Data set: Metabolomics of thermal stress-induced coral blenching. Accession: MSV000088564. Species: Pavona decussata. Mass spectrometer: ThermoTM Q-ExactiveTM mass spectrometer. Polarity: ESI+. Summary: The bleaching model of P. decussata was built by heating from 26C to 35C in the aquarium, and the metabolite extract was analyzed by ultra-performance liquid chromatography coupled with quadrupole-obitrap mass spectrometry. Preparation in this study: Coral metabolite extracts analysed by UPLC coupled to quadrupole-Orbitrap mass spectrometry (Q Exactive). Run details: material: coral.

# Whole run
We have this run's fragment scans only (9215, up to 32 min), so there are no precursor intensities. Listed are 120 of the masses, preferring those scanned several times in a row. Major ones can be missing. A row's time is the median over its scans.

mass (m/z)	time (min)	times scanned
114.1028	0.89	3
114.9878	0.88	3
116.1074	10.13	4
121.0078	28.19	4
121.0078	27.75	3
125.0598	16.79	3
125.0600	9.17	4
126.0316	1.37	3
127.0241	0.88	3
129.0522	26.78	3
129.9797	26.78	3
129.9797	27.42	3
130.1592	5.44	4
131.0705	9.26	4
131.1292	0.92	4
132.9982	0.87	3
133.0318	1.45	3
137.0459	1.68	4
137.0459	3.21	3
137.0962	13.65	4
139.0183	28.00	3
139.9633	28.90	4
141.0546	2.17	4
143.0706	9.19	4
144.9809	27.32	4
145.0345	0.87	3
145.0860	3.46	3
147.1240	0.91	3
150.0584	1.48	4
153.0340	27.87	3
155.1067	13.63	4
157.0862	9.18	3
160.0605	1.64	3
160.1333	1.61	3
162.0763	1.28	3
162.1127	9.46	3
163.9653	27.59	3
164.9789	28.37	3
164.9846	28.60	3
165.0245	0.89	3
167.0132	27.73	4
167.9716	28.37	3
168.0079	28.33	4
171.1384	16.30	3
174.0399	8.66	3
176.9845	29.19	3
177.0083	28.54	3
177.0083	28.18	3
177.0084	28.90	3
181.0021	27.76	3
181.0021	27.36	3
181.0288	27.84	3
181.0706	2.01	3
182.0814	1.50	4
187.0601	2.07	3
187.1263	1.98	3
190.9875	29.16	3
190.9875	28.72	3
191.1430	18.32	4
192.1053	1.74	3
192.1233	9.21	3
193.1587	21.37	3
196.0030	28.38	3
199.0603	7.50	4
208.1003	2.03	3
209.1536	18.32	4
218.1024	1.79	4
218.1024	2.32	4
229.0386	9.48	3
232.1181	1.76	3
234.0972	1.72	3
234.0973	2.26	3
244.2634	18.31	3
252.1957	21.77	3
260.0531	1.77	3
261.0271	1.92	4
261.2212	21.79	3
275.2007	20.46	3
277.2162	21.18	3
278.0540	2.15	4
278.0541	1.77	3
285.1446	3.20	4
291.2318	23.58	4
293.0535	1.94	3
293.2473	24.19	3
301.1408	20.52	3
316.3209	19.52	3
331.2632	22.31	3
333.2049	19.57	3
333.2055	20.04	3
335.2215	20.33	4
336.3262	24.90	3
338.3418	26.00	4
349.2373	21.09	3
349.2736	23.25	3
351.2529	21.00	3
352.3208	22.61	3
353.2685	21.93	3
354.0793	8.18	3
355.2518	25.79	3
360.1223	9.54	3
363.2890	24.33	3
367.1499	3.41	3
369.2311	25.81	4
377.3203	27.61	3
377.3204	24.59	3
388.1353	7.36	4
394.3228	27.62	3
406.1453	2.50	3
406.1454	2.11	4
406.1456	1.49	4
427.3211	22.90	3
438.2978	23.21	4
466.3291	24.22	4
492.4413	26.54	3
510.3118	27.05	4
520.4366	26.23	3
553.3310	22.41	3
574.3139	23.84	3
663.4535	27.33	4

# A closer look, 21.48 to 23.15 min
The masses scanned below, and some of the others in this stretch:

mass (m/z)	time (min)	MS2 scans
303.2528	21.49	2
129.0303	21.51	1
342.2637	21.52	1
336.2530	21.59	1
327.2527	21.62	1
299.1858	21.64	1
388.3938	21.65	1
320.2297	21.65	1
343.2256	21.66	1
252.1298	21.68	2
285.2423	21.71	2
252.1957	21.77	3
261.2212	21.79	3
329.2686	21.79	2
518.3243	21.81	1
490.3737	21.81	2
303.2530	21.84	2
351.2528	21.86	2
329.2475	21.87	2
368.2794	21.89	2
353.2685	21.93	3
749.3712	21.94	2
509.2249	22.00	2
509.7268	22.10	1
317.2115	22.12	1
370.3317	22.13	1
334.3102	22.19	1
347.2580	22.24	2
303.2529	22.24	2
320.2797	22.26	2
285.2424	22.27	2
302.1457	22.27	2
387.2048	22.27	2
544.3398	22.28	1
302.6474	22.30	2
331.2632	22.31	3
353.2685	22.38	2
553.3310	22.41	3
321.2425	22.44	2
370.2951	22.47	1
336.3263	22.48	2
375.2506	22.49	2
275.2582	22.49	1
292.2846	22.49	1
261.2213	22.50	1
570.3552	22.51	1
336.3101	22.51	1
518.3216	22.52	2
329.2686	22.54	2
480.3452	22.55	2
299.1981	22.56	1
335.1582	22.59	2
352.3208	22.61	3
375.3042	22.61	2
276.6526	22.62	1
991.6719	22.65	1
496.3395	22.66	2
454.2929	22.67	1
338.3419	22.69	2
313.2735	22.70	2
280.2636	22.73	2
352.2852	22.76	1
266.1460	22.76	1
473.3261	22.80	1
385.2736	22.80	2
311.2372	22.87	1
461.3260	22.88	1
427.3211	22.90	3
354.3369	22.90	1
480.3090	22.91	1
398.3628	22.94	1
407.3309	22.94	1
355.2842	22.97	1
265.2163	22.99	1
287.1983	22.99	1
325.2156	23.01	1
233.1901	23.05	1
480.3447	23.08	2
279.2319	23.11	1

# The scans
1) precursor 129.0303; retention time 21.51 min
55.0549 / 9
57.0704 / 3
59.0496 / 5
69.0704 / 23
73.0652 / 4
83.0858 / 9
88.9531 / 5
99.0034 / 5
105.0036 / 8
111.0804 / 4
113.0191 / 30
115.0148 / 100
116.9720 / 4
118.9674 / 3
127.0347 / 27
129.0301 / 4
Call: Not annotated.

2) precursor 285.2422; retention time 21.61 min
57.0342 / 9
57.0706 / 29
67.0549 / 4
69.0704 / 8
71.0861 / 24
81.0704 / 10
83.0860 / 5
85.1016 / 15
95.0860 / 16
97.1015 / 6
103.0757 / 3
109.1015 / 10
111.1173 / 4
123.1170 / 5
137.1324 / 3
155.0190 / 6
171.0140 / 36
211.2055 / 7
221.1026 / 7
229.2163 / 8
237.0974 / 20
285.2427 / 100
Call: A weak lead: MG 14:0, C17H34O4, [M+H-H2O]+.
Fragment ions: 57.0342: C3H5O+; 57.0706: C4H9+; 67.0549: C5H7+; 69.0704: C5H9+; 71.0861: C5H11+; 81.0704: C6H9+; 83.0860: C6H11+; 85.1016: C6H13+; 95.0860: C7H11+; 97.1015: C7H13+; 103.0757: C5H11O2+; 109.1015: C8H13+; 111.1173: C8H15+; 123.1170: C9H15+; 137.1324: C10H17+; 211.2055: C14H27O+ (loss of C3H6O2); 229.2163: C14H29O2+ (loss of C3H4O); 285.2427: C17H33O3+ precursor

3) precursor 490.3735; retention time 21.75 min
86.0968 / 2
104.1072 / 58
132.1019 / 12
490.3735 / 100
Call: Likely LDGCC 16:0, CCCCCCCCCCCCCCCC(=O)OCC(O)COC(OCC[N+](C)(C)C)C(=O)[O-] or a close isomer (C26H51NO7, [M+H]+).
Fragment ions: 104.1072: C5H14NO+; 132.1019: C6H14NO2+; 490.3735: C26H52NO7+ precursor

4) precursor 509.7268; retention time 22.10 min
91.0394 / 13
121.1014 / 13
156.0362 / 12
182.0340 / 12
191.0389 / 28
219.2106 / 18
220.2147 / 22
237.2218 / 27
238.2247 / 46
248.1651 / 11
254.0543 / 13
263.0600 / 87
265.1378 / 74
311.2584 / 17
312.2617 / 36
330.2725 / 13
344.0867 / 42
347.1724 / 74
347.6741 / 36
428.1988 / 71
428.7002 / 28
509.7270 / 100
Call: Neutral losses: C6H10O5 to 347.6741. Low-mass fragments fit 121.1014 C9H13+, 91.0394 C3H7O3+.

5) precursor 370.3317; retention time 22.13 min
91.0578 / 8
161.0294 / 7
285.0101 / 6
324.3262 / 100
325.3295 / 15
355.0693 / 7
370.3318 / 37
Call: Composition C22H44NO3+; not identified further. This scan alone may not settle the call.
Fragment ions: 324.3262: C21H42NO+ (loss of CH2O2); 370.3318: C22H44NO3+ precursor

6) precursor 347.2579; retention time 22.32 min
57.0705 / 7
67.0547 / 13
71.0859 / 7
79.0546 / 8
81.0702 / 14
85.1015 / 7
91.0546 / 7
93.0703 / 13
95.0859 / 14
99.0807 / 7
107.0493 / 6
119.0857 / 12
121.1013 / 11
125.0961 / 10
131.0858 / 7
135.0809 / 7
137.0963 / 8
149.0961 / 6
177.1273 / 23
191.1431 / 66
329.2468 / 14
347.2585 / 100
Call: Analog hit: FA 18:3;O | [M+H-H2O]+ | delta +70.0419 | +C4H6O. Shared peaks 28, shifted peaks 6. That gives C22H35O3+. Treat the relationship as a lead only.
Fragment ions: 57.0705: C4H9+; 67.0547: C5H7+; 71.0859: C5H11+; 79.0546: C6H7+; 81.0702: C6H9+; 85.1015: C6H13+; 91.0546: C7H7+; 93.0703: C7H9+; 95.0859: C7H11+; 99.0807: C6H11O+; 119.0857: C9H11+; 121.1013: C9H13+; 125.0961: C8H13O+; 131.0858: C10H11+; 137.0963: C9H13O+; 149.0961: C10H13O+; 177.1273: C12H17O+; 191.1431: C13H19O+; 347.2585: C22H35O3+ precursor

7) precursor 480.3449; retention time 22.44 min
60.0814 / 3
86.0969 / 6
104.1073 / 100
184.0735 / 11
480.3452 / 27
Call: Composition C24H51NO6P+; not identified further. Likely class: Glycerophospholipids.
Fragment ions: 86.0969: C5H12N+; 104.1073: C5H14NO+; 184.0735: C5H15NO4P+; 480.3452: C24H51NO6P+ precursor

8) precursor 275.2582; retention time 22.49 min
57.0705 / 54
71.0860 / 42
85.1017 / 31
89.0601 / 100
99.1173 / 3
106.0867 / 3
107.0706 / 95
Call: Composition C16H35O3+; not identified further. Likely class: Organooxygen compounds.
Fragment ions: 57.0705: C4H9+; 71.0860: C5H11+; 85.1017: C6H13+; 107.0706: C4H11O3+

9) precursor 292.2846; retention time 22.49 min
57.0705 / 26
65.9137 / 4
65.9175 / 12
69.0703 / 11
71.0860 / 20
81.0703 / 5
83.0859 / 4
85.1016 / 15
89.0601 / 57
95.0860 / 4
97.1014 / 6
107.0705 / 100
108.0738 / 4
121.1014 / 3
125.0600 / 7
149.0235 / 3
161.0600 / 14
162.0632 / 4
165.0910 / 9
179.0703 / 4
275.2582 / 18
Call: Likely 2-(2-dodecoxyethoxy)ethanol, CCCCCCCCCCCCOCCOCCO or a close isomer (C16H34O3, [M+NH4]+). Likely class: Organooxygen compounds.
Fragment ions: 57.0705: C4H9+; 69.0703: C5H9+; 71.0860: C5H11+; 81.0703: C6H9+; 85.1016: C6H13+; 95.0860: C7H11+; 97.1014: C7H13+; 107.0705: C4H11O3+; 275.2582: C16H35O3+ (loss of NH3)

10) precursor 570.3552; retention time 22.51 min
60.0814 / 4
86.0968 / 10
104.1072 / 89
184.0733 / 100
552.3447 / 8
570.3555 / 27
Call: [M+H]+ of LPC 22:5, C30H52NO7P (rule-based lipid annotation).
Fragment ions: 60.0814: C3H10N+; 86.0968: C5H12N+; 104.1072: C5H14NO+; 184.0733: C5H15NO4P+; 552.3447: C30H51NO6P+ (loss of H2O); 570.3555: C30H53NO7P+ precursor

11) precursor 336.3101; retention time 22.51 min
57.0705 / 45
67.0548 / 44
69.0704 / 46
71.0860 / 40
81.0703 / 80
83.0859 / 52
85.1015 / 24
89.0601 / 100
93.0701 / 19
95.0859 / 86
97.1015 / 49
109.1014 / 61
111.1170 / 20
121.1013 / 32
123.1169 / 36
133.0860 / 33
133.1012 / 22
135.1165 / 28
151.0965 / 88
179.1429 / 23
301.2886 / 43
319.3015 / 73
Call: Likely Triethylene Glycol Monododecyl Ether, CCCCCCCCCCCCOCCOCCOCCO or a close isomer (C18H38O4, [M+NH4]+).
Fragment ions: 57.0705: C4H9+; 67.0548: C5H7+; 69.0704: C5H9+; 71.0860: C5H11+; 81.0703: C6H9+; 83.0859: C6H11+; 85.1015: C6H13+; 93.0701: C7H9+; 95.0859: C7H11+; 97.1015: C7H13+; 109.1014: C8H13+; 111.1170: C8H15+; 121.1013: C9H13+; 123.1169: C9H15+; 133.1012: C10H13+; 135.1165: C10H15+; 151.0965: C6H15O4+; 179.1429: C12H19O+

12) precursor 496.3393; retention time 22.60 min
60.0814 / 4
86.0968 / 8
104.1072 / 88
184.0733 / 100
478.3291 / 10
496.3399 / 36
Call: Fragments are those of a lysophosphatidylcholine. Mass fits LPC 16:0, C24H50NO7P, as [M+H]+.
Fragment ions: 86.0968: C5H12N+; 104.1072: C5H14NO+; 184.0733: C5H15NO4P+; 478.3291: C24H49NO6P+ (loss of H2O); 496.3399: C24H51NO7P+ precursor

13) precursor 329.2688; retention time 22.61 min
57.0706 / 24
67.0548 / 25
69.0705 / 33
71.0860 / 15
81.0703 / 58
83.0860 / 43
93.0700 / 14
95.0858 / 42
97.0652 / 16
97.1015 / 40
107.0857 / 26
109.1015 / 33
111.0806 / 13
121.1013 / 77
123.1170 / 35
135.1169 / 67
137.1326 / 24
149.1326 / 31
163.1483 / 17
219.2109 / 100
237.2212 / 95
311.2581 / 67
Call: Likely formula C19H36O4 ([M+H]+, ion C19H37O4+). Likely class: Glycerolipids.
Fragment ions: 57.0706: C4H9+; 67.0548: C5H7+; 69.0705: C5H9+; 71.0860: C5H11+; 81.0703: C6H9+; 83.0860: C6H11+; 93.0700: C7H9+; 95.0858: C7H11+; 97.0652: C6H9O+; 97.1015: C7H13+; 107.0857: C8H11+; 109.1015: C8H13+; 111.0806: C7H11O+; 121.1013: C9H13+; 123.1170: C9H15+; 135.1169: C10H15+; 137.1326: C10H17+; 149.1326: C11H17+; 163.1483: C12H19+; 219.2109: C16H27+; 237.2212: C16H29O+ (loss of C3H8O3); 311.2581: C19H35O3+ (loss of H2O)

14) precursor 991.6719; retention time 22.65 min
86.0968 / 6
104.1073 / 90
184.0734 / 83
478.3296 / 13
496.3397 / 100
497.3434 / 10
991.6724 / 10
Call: Elutes with scan 12, and the two masses fit one molecule, C24H50NO7P, as [M+H]+ there and [2M+H]+ here. So this ion is probably C48H101N2O14P2+.
Fragment ions: 86.0968: C5H12N+; 104.1073: C5H14NO+; 184.0734: C5H15NO4P+; 478.3296: C24H49NO6P+; 991.6724: C48H101N2O14P2+ precursor

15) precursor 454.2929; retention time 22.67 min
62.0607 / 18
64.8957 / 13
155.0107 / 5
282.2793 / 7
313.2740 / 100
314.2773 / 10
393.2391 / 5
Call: Level 3: LPE 16:0 | C21H44NO7P | [M+H]+.
Fragment ions: 62.0607: C2H8NO+; 155.0107: C3H8O5P+; 282.2793: C18H36NO+; 313.2740: C19H37O3+

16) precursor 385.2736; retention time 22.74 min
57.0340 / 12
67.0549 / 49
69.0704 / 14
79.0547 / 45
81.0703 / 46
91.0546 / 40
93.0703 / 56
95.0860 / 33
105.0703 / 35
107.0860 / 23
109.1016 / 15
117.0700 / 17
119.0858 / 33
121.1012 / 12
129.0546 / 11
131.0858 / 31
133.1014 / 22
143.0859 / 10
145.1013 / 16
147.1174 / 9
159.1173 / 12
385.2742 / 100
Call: Composition C25H37O3+; not identified further.
Fragment ions: 57.0340: C3H5O+; 67.0549: C5H7+; 69.0704: C5H9+; 79.0547: C6H7+; 81.0703: C6H9+; 91.0546: C7H7+; 93.0703: C7H9+; 95.0860: C7H11+; 105.0703: C8H9+; 107.0860: C8H11+; 109.1016: C8H13+; 117.0700: C9H9+; 119.0858: C9H11+; 121.1012: C9H13+; 129.0546: C6H9O3+; 131.0858: C10H11+; 133.1014: C10H13+; 143.0859: C11H11+; 145.1013: C11H13+; 147.1174: C11H15+; 159.1173: C12H15+; 385.2742: C25H37O3+ precursor

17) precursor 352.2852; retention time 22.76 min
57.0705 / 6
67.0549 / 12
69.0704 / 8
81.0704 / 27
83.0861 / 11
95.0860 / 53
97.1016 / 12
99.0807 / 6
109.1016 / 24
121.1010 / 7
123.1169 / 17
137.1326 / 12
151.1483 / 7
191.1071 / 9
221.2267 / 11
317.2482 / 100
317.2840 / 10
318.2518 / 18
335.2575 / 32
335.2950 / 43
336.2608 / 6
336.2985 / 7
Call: Likely formula C21H34O3 ([M+NH4]+, ion C21H38NO3+).
Fragment ions: 57.0705: C4H9+; 67.0549: C5H7+; 69.0704: C5H9+; 81.0704: C6H9+; 83.0861: C6H11+; 95.0860: C7H11+; 97.1016: C7H13+; 99.0807: C6H11O+; 109.1016: C8H13+; 121.1010: C9H13+; 123.1169: C9H15+; 137.1326: C10H17+; 151.1483: C11H19+; 191.1071: C12H15O2+; 221.2267: C16H29+; 317.2482: C21H33O2+ (loss of H2O + NH3)

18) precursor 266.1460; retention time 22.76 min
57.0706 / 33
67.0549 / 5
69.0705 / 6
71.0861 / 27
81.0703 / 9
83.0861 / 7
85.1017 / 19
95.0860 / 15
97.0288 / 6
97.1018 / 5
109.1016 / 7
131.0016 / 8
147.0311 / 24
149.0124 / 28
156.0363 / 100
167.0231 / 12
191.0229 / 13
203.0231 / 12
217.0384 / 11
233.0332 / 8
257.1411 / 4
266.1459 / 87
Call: Low-mass fragments fit 109.1016 C8H13+, 97.0288 C5H5O2+, 57.0706 C4H9+.

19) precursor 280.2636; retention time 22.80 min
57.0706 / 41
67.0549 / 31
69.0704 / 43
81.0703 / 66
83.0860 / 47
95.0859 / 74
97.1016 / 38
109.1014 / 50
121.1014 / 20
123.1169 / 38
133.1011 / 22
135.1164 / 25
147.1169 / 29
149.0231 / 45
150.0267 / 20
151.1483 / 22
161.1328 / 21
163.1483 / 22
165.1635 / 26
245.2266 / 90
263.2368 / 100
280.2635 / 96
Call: A weak lead: FA 18:2 amide, C18H33NO, [M+H]+.
Fragment ions: 57.0706: C4H9+; 67.0549: C5H7+; 69.0704: C5H9+; 81.0703: C6H9+; 83.0860: C6H11+; 95.0859: C7H11+; 97.1016: C7H13+; 109.1014: C8H13+; 121.1014: C9H13+; 123.1169: C9H15+; 133.1011: C10H13+; 135.1164: C10H15+; 147.1169: C11H15+; 151.1483: C11H19+; 163.1483: C12H19+; 165.1635: C12H21+; 245.2266: C18H29+ (loss of H2O + NH3); 263.2368: C18H31O+ (loss of NH3); 280.2635: C18H34NO+ precursor

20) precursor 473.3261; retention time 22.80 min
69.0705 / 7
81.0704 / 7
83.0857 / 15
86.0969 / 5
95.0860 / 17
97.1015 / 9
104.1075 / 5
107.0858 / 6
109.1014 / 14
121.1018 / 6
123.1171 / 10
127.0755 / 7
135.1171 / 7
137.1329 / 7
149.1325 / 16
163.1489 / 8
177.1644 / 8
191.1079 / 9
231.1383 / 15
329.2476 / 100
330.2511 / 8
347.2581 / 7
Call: Composition C29H45O5+; not identified further. Likely class: Prenol lipids.
Fragment ions: 69.0705: C5H9+; 81.0704: C6H9+; 83.0857: C6H11+; 95.0860: C7H11+; 97.1015: C7H13+; 107.0858: C8H11+; 109.1014: C8H13+; 121.1018: C9H13+; 123.1171: C9H15+; 127.0755: C7H11O2+; 135.1171: C10H15+; 137.1329: C10H17+; 149.1325: C11H17+; 163.1489: C12H19+; 177.1644: C13H21+; 191.1079: C12H15O2+; 231.1383: C15H19O2+; 329.2476: C22H33O2+; 347.2581: C22H35O3+

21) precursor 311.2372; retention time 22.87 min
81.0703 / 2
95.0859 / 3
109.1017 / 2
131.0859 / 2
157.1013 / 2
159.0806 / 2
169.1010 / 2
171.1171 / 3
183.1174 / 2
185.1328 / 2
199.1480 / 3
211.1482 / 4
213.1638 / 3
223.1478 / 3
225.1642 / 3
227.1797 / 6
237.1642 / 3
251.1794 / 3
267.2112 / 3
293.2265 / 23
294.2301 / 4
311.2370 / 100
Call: Composition C22H31O+; not identified further.
Fragment ions: 81.0703: C6H9+; 95.0859: C7H11+; 109.1017: C8H13+; 131.0859: C10H11+; 157.1013: C12H13+; 159.0806: C11H11O+; 169.1010: C13H13+; 171.1171: C13H15+; 183.1174: C14H15+; 185.1328: C14H17+; 199.1480: C15H19+; 211.1482: C16H19+; 213.1638: C16H21+ (loss of C6H10O); 223.1478: C17H19+ (loss of C5H12O); 225.1642: C17H21+ (loss of C5H10O); 227.1797: C17H23+ (loss of C5H8O); 237.1642: C18H21+ (loss of C4H10O); 251.1794: C19H23+ (loss of C3H8O); 267.2112: C20H27+ (loss of C2H4O); 293.2265: C22H29+ (loss of H2O); 311.2370: C22H31O+ precursor

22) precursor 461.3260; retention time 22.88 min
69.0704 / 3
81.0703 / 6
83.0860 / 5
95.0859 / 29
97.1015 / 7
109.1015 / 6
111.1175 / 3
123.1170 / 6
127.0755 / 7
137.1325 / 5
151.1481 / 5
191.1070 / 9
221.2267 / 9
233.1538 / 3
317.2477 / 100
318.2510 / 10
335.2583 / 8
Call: Tentative composition C28H45O5+.
Fragment ions: 81.0703: C6H9+; 83.0860: C6H11+; 95.0859: C7H11+; 97.1015: C7H13+; 109.1015: C8H13+; 123.1170: C9H15+; 127.0755: C7H11O2+; 137.1325: C10H17+; 151.1481: C11H19+; 191.1070: C12H15O2+; 221.2267: C16H29+; 317.2477: C21H33O2+; 335.2583: C21H35O3+

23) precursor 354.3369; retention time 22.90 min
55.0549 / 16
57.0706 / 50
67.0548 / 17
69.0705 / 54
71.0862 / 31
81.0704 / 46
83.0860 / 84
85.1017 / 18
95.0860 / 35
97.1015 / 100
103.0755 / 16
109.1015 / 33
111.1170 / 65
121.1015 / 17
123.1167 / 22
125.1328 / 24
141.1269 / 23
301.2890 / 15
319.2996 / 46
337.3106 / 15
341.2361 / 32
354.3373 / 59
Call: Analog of FA 22:1 amide; mass difference +15.9949, +O. (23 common, 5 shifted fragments) Ion C22H44NO2+, neutral C22H43NO2. The scaffold is a hypothesis.
Fragment ions: 55.0549: C4H7+; 57.0706: C4H9+; 67.0548: C5H7+; 69.0705: C5H9+; 71.0862: C5H11+; 81.0704: C6H9+; 83.0860: C6H11+; 85.1017: C6H13+; 95.0860: C7H11+; 97.1015: C7H13+; 109.1015: C8H13+; 111.1170: C8H15+; 121.1015: C9H13+; 123.1167: C9H15+; 125.1328: C9H17+; 141.1269: C9H17O+; 319.2996: C22H39O+ (loss of H2O + NH3); 337.3106: C22H41O2+ (loss of NH3); 354.3373: C22H44NO2+ precursor

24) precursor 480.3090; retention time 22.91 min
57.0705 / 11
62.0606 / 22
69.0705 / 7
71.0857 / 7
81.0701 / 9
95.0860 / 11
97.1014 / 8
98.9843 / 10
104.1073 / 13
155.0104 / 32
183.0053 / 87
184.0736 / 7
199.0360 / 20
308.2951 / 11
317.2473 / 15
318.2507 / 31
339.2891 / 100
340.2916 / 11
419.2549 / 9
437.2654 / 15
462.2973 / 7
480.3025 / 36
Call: Composition C23H47NO7P+; not identified further. Likely class: Glycerophospholipids.
Fragment ions: 57.0705: C4H9+; 62.0606: C2H8NO+; 69.0705: C5H9+; 71.0857: C5H11+; 81.0701: C6H9+; 95.0860: C7H11+; 97.1014: C7H13+; 98.9843: H4O4P+; 104.1073: C5H14NO+; 155.0104: C3H8O5P+; 183.0053: C4H8O6P+; 184.0736: C5H15NO4P+; 308.2951: C20H38NO+; 317.2473: C21H33O2+; 339.2891: C21H39O3+

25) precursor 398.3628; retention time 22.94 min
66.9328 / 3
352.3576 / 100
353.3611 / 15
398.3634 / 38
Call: Likely formula C24H47NO3 ([M+H]+, ion C24H48NO3+).
Structure candidates for C24H47NO3 [M+H]+, most likely first: 3-methyl-2-(octadecanoylamino)pentanoic acid, CCCCCCCCCCCCCCCCCC(=O)NC(C(=O)O)C(C)CC: 0.17; 4-methyl-2-(octadecanoylamino)pentanoic acid, CCCCCCCCCCCCCCCCCC(=O)NC(CC(C)C)C(=O)O: 0.04; none of these: 0.79
Fragment ions: 352.3576: C23H46NO+ (loss of CH2O2); 398.3634: C24H48NO3+ precursor

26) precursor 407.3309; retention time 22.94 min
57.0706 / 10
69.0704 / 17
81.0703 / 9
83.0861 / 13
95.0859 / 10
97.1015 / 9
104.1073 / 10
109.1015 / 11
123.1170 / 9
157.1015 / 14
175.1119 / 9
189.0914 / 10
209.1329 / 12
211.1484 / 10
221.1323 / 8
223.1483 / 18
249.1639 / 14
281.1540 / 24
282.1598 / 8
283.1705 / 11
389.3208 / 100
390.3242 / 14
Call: Tentative composition C29H43O+. Likely class: Steroids and steroid derivatives.
Fragment ions: 57.0706: C4H9+; 69.0704: C5H9+; 81.0703: C6H9+; 83.0861: C6H11+; 95.0859: C7H11+; 97.1015: C7H13+; 109.1015: C8H13+; 123.1170: C9H15+; 157.1015: C12H13+; 175.1119: C12H15O+; 209.1329: C16H17+; 211.1484: C16H19+; 221.1323: C17H17+; 223.1483: C17H19+; 249.1639: C19H21+; 389.3208: C29H41+ (loss of H2O)

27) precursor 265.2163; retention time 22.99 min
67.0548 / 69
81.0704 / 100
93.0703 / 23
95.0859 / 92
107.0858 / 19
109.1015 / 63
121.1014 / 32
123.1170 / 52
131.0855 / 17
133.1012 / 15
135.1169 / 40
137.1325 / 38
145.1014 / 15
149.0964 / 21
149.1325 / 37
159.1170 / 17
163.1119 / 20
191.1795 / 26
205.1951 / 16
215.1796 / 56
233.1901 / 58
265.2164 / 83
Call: Composition C17H29O2+; not identified further.
Fragment ions: 67.0548: C5H7+; 81.0704: C6H9+; 93.0703: C7H9+; 95.0859: C7H11+; 107.0858: C8H11+; 109.1015: C8H13+; 121.1014: C9H13+; 123.1170: C9H15+; 131.0855: C10H11+; 133.1012: C10H13+; 135.1169: C10H15+; 137.1325: C10H17+; 145.1014: C11H13+; 149.0964: C10H13O+; 149.1325: C11H17+; 163.1119: C11H15O+; 191.1795: C14H23+ (loss of C3H6O2); 205.1951: C15H25+ (loss of C2H4O2); 215.1796: C16H23+; 233.1901: C16H25O+ (loss of CH4O); 265.2164: C17H29O2+ precursor

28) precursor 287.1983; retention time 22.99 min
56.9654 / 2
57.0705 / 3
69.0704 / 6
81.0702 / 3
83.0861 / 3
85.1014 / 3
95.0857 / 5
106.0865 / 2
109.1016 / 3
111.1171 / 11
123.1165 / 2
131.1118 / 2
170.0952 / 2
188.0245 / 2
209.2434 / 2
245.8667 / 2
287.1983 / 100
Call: A weak lead: FA 16:3 methyl ester, C17H28O2, [M+Na]+. Another ion of the same compound would help confirm this.
Fragment ions: 57.0705: C4H9+; 69.0704: C5H9+; 81.0702: C6H9+; 83.0861: C6H11+; 85.1014: C6H13+; 95.0857: C7H11+; 109.1016: C8H13+; 111.1171: C8H15+; 123.1165: C9H15+; 287.1983: C17H28NaO2+ precursor

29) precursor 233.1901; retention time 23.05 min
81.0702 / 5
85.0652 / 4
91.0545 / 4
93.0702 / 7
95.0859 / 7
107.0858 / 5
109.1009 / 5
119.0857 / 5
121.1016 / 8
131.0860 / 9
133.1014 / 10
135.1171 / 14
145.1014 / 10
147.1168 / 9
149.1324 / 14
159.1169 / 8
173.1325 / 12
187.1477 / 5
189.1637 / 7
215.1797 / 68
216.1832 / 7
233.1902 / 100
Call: Composition C16H25O+; not identified further.
Fragment ions: 81.0702: C6H9+; 85.0652: C5H9O+; 91.0545: C7H7+; 93.0702: C7H9+; 95.0859: C7H11+; 107.0858: C8H11+; 109.1009: C8H13+; 119.0857: C9H11+; 121.1016: C9H13+; 131.0860: C10H11+; 133.1014: C10H13+; 135.1171: C10H15+ (loss of C6H10O); 145.1014: C11H13+ (loss of C5H12O); 147.1168: C11H15+ (loss of C5H10O); 149.1324: C11H17+ (loss of C5H8O); 159.1169: C12H15+ (loss of C4H10O); 173.1325: C13H17+ (loss of C3H8O); 187.1477: C14H19+ (loss of C2H6O); 189.1637: C14H21+ (loss of C2H4O); 215.1797: C16H23+ (loss of H2O); 233.1902: C16H25O+ precursor

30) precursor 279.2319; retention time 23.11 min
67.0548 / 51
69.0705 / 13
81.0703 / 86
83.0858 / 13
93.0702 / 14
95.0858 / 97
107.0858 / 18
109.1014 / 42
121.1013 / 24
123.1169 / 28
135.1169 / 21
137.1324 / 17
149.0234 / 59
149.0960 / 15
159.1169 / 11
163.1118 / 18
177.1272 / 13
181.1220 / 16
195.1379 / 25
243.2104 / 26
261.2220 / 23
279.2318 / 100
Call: Composition C18H31O2+; not identified further.
Fragment ions: 67.0548: C5H7+; 69.0705: C5H9+; 81.0703: C6H9+; 83.0858: C6H11+; 93.0702: C7H9+; 95.0858: C7H11+; 107.0858: C8H11+; 109.1014: C8H13+; 121.1013: C9H13+; 123.1169: C9H15+; 135.1169: C10H15+; 137.1324: C10H17+; 149.0960: C10H13O+; 163.1118: C11H15O+; 177.1272: C12H17O+; 181.1220: C11H17O2+ (loss of C7H14); 195.1379: C12H19O2+ (loss of C6H12); 261.2220: C18H29O+ (loss of H2O); 279.2318: C18H31O2+ precursor

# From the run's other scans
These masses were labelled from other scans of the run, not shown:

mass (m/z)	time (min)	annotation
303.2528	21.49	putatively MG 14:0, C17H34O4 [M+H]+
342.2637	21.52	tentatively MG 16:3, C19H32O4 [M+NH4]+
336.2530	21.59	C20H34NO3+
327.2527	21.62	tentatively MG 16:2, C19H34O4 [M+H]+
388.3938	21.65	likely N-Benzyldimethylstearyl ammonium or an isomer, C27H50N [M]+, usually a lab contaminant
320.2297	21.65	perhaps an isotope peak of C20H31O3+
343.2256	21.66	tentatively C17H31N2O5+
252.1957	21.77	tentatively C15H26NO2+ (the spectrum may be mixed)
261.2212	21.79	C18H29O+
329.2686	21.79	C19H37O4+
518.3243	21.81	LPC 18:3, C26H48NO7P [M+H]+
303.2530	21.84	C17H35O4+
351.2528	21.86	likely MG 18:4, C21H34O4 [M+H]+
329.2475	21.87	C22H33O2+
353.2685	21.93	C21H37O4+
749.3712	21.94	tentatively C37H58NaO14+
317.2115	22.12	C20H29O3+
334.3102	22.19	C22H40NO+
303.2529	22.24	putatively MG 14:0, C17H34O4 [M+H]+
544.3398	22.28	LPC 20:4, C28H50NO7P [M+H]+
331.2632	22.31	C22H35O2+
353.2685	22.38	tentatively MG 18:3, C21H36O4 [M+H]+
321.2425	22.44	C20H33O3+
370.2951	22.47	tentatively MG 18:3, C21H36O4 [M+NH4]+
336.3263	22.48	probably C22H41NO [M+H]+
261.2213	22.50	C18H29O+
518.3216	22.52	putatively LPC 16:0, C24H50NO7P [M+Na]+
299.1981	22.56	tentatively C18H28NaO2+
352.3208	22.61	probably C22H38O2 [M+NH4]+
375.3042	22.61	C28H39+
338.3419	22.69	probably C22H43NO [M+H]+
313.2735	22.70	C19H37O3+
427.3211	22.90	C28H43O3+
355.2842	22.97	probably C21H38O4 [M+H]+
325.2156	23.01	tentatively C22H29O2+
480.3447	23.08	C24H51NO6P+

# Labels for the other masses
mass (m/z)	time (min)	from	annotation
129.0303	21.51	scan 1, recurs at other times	unassigned (perhaps background, or a peak's tail)
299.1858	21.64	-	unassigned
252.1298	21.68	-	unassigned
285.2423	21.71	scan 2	tentatively MG 14:0, C17H34O4 [M+H-H2O]+
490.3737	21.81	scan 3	likely LDGCC 16:0 or an isomer, C26H51NO7 [M+H]+
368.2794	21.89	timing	probably [M+NH4]+ of the molecule that gives 351.2528 (likely MG 18:4)
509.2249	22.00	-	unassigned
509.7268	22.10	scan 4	unassigned
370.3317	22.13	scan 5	probably C22H44NO3+
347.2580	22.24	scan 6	C22H35O3+
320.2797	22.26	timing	probably [M+NH4]+ of the molecule that gives 303.2529 (putatively MG 14:0)
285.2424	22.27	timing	probably [M+H-H2O]+ of the molecule that gives 303.2529 (putatively MG 14:0)
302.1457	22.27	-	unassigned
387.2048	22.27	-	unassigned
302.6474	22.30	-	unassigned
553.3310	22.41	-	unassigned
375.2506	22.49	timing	probably [M+Na]+ of the molecule that gives 370.2951 (tentatively MG 18:3)
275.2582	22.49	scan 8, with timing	probably [M+H]+ of the molecule that gives 292.2846 (likely 2-(2-dodecoxyethoxy)ethanol or an isomer), usually a lab contaminant
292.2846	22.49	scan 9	likely 2-(2-dodecoxyethoxy)ethanol or an isomer, C16H34O3 [M+NH4]+, usually a lab contaminant
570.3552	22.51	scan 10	LPC 22:5, C30H52NO7P [M+H]+
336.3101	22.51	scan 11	likely Triethylene Glycol Monododecyl Ether or an isomer, C18H38O4 [M+NH4]+, usually a lab contaminant
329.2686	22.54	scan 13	probably C19H36O4 [M+H]+
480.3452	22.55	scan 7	C24H51NO6P+
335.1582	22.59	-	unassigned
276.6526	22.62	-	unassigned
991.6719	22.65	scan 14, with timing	probably [2M+H]+ of the molecule that gives 496.3395 (LPC 16:0)
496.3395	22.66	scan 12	LPC 16:0, C24H50NO7P [M+H]+
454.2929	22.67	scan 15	LPE 16:0, C21H44NO7P [M+H]+
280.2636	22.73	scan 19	tentatively FA 18:2 amide, C18H33NO [M+H]+
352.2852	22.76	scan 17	probably C21H34O3 [M+NH4]+
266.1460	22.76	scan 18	unassigned
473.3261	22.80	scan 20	C29H45O5+
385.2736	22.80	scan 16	C25H37O3+
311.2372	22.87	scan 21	C22H31O+
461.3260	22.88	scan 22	tentatively C28H45O5+
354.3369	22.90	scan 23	C22H44NO2+
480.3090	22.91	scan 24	C23H47NO7P+
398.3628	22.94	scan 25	probably C24H47NO3 [M+H]+
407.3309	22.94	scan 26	tentatively C29H43O+
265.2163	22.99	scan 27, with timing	probably [M+H]+ of the molecule that gives 287.1983 (tentatively FA 16:3 methyl ester)
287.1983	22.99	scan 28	tentatively FA 16:3 methyl ester, C17H28O2 [M+Na]+
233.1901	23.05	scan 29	C16H25O+
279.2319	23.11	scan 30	C18H31O2+

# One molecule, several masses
- At 21.86 min, 2 masses probably come from one molecule, likely MG 18:4 (C21H34O4): 351.2528 [M+H]+ and 368.2794 [M+NH4]+.
- At 22.24 min, 3 masses probably come from one molecule, putatively MG 14:0 (C17H34O4): 303.2529 [M+H]+, 320.2797 [M+NH4]+ and 285.2424 [M+H-H2O]+.
- At 22.47 min, 2 masses probably come from one molecule, tentatively MG 18:3 (C21H36O4): 370.2951 [M+NH4]+ and 375.2506 [M+Na]+.
- At 22.49 min, 2 masses probably come from one molecule, likely 2-(2-dodecoxyethoxy)ethanol or an isomer (C16H34O3), usually a lab contaminant: 292.2846 [M+NH4]+ and 275.2582 [M+H]+.
- At 22.66 min, 2 masses probably come from one molecule, LPC 16:0 (C24H50NO7P): 496.3395 [M+H]+ and 991.6719 [2M+H]+.
- At 22.99 min, 2 masses probably come from one molecule, tentatively FA 16:3 methyl ester (C17H28O2): 287.1983 [M+Na]+ and 265.2163 [M+H]+.